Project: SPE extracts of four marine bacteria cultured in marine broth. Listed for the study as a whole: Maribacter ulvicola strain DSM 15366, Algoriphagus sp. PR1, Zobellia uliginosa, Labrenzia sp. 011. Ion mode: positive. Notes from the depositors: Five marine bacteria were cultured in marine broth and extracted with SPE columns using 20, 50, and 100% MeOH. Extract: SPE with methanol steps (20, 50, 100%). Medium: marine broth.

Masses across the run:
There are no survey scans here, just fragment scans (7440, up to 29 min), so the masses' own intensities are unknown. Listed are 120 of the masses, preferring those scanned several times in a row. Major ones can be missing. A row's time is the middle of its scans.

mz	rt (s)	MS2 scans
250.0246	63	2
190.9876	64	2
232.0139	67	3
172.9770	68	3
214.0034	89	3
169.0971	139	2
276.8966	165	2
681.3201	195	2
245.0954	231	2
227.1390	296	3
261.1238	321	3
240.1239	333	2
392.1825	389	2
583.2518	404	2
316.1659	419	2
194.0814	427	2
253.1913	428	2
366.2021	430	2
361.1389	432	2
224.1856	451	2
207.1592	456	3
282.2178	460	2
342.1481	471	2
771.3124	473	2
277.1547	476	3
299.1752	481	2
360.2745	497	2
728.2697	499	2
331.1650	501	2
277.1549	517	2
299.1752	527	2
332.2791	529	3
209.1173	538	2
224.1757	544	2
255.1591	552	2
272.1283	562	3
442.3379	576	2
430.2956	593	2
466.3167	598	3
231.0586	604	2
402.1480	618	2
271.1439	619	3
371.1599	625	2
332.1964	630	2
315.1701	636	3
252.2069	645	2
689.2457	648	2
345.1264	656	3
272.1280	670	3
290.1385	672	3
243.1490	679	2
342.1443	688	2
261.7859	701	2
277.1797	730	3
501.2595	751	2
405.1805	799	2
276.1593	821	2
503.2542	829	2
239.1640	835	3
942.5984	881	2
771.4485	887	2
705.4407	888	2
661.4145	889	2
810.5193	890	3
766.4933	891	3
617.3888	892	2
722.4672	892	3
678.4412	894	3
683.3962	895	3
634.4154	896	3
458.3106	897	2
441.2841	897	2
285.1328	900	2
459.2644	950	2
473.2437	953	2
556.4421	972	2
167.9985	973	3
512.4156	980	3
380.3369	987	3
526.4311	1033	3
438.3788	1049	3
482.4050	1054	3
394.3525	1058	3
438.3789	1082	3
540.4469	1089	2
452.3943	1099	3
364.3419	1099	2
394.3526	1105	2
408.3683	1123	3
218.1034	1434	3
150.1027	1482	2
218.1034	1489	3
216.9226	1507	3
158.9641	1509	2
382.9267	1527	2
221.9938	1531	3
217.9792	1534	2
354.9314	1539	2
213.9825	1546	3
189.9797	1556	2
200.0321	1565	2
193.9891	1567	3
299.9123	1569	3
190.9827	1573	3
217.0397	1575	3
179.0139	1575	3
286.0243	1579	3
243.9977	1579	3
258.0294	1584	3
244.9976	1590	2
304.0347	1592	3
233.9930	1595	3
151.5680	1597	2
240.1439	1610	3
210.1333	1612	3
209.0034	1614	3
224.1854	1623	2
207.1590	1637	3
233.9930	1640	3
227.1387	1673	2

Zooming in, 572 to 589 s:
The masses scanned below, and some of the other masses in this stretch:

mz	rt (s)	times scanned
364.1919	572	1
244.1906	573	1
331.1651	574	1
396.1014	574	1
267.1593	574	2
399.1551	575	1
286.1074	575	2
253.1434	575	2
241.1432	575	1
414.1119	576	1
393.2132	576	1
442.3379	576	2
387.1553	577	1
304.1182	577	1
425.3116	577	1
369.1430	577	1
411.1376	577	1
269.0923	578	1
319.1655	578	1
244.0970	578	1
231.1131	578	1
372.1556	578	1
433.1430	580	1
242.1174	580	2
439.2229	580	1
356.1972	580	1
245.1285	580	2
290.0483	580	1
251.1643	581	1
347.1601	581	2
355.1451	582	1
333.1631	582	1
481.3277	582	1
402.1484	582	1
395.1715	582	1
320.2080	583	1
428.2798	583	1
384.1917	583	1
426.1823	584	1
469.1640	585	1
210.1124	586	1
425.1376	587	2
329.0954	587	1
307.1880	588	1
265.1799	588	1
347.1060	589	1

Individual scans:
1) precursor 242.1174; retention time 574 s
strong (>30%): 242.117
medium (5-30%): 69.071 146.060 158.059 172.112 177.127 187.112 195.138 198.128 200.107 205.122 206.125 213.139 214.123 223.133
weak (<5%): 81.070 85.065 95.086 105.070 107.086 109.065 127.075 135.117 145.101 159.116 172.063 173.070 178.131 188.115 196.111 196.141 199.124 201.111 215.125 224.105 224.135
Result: The ion is C15H16NO2+.

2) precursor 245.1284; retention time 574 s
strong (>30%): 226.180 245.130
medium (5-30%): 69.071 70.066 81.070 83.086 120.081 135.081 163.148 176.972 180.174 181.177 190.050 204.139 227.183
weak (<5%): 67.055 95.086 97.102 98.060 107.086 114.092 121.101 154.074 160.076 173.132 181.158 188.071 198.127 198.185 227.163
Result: The ion is C14H17N2O2+.

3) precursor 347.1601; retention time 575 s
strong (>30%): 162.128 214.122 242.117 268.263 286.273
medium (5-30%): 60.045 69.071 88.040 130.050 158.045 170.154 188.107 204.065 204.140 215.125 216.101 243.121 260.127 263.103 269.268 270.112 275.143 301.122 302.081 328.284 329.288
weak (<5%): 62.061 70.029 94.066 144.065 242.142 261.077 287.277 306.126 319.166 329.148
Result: Tentative composition C18H23N2O5+.

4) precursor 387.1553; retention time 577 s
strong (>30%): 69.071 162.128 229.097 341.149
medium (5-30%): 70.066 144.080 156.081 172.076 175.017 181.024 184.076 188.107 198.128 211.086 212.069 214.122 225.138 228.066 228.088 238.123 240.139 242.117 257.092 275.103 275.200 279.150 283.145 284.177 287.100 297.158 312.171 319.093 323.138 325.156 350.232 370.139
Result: Tentative composition C20H23N2O6+.

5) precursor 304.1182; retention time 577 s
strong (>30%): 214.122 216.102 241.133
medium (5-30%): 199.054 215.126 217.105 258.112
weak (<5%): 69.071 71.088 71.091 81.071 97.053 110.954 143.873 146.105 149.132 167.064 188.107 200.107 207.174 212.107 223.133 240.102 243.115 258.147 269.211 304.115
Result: Neutral losses: CH2O2 to 258.112. Tentative composition C16H18NO5+.

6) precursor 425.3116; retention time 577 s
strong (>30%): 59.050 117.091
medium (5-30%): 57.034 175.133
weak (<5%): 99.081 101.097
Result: PPG (7), CC(O)COC(C)COC(C)COC(C)COC(C)COC(C)COC(C)CO; C21H44O8, [M+H]+. No standard was run. Likely class: Organooxygen compounds.
Possible structures for C21H44O8 [M+H]+ (probability): PPG (7), CC(O)COC(C)COC(C)COC(C)COC(C)COC(C)COC(C)CO, p=0.97; not listed, p=0.03

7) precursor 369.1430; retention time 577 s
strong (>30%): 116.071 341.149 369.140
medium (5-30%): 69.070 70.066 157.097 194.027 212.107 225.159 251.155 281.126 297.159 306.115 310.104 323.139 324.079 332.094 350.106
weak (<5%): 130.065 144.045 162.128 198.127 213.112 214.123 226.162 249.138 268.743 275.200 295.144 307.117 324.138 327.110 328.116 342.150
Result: Neutral losses: CO to 341.149, CH2O2 to 323.139. Tentative composition C18H22N2NaO5+. This ion alone may not settle the call.

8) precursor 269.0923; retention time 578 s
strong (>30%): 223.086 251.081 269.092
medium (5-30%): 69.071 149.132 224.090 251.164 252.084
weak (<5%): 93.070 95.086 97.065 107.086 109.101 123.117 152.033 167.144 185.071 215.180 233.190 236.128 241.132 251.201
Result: Neutral losses: H2O to 251.081, CH2O2 to 223.086. [M+H]+ of C15H12N2O3; best candidate, uncertain: 4-oxo-4-(9H-pyrido[3,4-b]indol-1-yl)butanoic acid, O=C(O)CCC(=O)c1nccc2c1[nH]c1ccccc12.
Possible structures for C15H12N2O3 [M+H]+ (probability): 4-oxo-4-(9H-pyrido[3,4-b]indol-1-yl)butanoic acid, O=C(O)CCC(=O)c1nccc2c1[nH]c1ccccc12, p=0.50; not listed, p=0.50

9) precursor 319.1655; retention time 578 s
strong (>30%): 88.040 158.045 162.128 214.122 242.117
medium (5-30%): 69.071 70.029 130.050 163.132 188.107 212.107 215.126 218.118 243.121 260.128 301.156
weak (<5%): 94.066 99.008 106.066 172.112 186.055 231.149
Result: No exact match. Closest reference: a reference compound, CC(=O)NC(CC(=O)c1ccccc1N)C(=O)O ([M+H]+ 251.1026), shifted by +68.0626 (+C5H8). Formula C17H22N2O4, [M+H]+. The scaffold is a hypothesis.

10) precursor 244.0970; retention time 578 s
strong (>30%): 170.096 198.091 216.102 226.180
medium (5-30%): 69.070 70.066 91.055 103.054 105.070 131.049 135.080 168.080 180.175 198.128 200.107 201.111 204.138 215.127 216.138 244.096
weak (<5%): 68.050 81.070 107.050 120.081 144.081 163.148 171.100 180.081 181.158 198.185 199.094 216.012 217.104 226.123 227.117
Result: Neutral losses: CO to 216.102, CH2O2 to 198.091, C2H2O3 to 170.096. [M+H]+ of C14H13NO3; best candidate, uncertain: 2-(2-formylpyrrol-1-yl)-3-phenylpropanoic acid, O=Cc1cccn1C(Cc1ccccc1)C(=O)O.
Possible structures for C14H13NO3 [M+H]+ (probability): 2-(2-formylpyrrol-1-yl)-3-phenylpropanoic acid, O=Cc1cccn1C(Cc1ccccc1)C(=O)O, p=0.65; O=C(O)C1=CCC2C(Cc3ccccc3)C(=O)N12, p=0.04; not listed, p=0.31

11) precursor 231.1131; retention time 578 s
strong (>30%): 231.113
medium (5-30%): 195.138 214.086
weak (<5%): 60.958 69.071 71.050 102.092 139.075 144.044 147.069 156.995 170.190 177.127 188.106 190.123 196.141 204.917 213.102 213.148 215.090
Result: The ion is C13H15N2O2+. May be an in-source fragment.

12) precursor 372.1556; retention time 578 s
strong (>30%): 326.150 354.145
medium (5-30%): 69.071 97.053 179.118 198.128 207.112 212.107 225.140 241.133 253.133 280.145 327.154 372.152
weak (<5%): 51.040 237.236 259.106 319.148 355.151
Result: C19H22N3O5+; most likely C19H21N3O5 as [M+H]+. No structure assigned.

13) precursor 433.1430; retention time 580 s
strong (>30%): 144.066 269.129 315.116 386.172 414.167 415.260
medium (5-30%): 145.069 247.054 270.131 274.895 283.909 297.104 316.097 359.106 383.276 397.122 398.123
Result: Neutral losses: 2 H2O to 397.122. Low-mass fragments fit 144.066 C6H10NO3+.

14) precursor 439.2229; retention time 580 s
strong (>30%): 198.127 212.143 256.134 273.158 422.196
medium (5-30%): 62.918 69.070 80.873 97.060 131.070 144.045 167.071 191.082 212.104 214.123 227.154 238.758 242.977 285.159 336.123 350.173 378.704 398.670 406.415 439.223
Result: Neutral losses: NH3 to 422.196. C25H31N2O5+; most likely C25H30N2O5 as [M+H]+. No structure assigned.

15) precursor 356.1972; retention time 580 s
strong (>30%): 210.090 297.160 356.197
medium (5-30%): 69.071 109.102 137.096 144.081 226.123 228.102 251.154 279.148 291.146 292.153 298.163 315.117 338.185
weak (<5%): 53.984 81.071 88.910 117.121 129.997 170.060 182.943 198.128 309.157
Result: C20H26N3O3+; most likely C20H25N3O3 as [M+H]+. No structure assigned.

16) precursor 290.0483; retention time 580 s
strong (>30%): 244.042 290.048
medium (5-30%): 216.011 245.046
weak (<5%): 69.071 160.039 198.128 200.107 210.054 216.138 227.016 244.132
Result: C14H12NO4S+; most likely C14H11NO4S as [M+H]+. No structure assigned.

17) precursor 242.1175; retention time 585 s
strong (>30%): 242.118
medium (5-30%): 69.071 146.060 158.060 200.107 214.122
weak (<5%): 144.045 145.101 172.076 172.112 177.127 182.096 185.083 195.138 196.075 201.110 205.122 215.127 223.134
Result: The ion is C15H16NO2+.

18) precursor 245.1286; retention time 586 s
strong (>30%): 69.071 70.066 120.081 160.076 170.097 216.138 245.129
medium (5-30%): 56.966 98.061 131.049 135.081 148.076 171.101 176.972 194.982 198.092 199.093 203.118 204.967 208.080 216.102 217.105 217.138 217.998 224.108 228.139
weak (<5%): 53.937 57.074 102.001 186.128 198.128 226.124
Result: The ion is C14H17N2O2+.
Possible structures for C14H16N2O2 [M+H]+ (probability): cyclo(L-Phe-D-Pro), O=C1NC(Cc2ccccc2)C(=O)N2CCCC12, p=0.34; not listed, p=0.66

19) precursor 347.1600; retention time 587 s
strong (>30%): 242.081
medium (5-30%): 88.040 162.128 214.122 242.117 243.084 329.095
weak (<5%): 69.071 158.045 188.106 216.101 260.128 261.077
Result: Tentative composition C18H23N2O5+.

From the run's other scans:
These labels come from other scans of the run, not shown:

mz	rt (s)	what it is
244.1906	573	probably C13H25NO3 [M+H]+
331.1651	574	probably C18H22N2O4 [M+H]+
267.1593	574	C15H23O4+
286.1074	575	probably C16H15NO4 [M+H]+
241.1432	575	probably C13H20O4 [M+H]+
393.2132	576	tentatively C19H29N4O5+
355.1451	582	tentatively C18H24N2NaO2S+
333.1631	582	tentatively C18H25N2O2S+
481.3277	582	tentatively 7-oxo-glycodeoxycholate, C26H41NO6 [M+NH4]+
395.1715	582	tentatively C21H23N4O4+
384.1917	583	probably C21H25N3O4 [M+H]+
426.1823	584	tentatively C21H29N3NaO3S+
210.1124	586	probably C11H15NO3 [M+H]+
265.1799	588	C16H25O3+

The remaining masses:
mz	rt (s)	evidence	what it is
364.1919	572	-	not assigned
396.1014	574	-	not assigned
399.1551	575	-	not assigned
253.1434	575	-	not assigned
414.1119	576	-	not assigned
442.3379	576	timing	probably [M+NH4]+ of the molecule that gives 425.3116 (PPG (7)), usually a lab contaminant
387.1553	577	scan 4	tentatively C20H23N2O6+
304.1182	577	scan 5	tentatively C16H18NO5+
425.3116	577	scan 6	PPG (7), C21H44O8 [M+H]+, usually a lab contaminant
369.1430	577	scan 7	tentatively C18H22N2NaO5+
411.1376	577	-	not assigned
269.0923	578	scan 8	tentatively 4-oxo-4-(9H-pyrido[3,4-b]indol-1-yl)butanoic acid, C15H12N2O3 [M+H]+
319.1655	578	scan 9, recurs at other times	probably C17H22N2O4 [M+H]+ (perhaps background, or a peak's tail)
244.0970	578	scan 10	tentatively 2-(2-formylpyrrol-1-yl)-3-phenylpropanoic acid, C14H13NO3 [M+H]+
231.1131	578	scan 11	C13H15N2O2+
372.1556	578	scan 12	probably C19H21N3O5 [M+H]+
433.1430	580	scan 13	not assigned
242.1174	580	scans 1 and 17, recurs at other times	C15H16NO2+ (perhaps background, or a peak's tail)
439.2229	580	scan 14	probably C25H30N2O5 [M+H]+
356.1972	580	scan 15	probably C20H25N3O3 [M+H]+
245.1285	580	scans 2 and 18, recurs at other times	probably C14H17N2O2+ (perhaps background, or a peak's tail)
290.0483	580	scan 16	probably C14H11NO4S [M+H]+
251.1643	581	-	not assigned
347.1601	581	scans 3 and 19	tentatively C18H23N2O5+
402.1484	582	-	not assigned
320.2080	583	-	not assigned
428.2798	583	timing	probably [M+H-2H2O]+ of the molecule that gives 481.3277 (tentatively 7-oxo-glycodeoxycholate)
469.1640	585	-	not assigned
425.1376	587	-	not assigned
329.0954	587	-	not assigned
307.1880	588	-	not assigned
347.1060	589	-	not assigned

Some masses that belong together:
- At 577 s, 2 masses probably come from one molecule, PPG (7) (C21H44O8), usually a lab contaminant: 425.3116 [M+H]+ and 442.3379 [M+NH4]+.
- At 582 s, 2 masses probably come from one molecule, tentatively 7-oxo-glycodeoxycholate (C26H41NO6): 481.3277 [M+NH4]+ and 428.2798 [M+H-2H2O]+.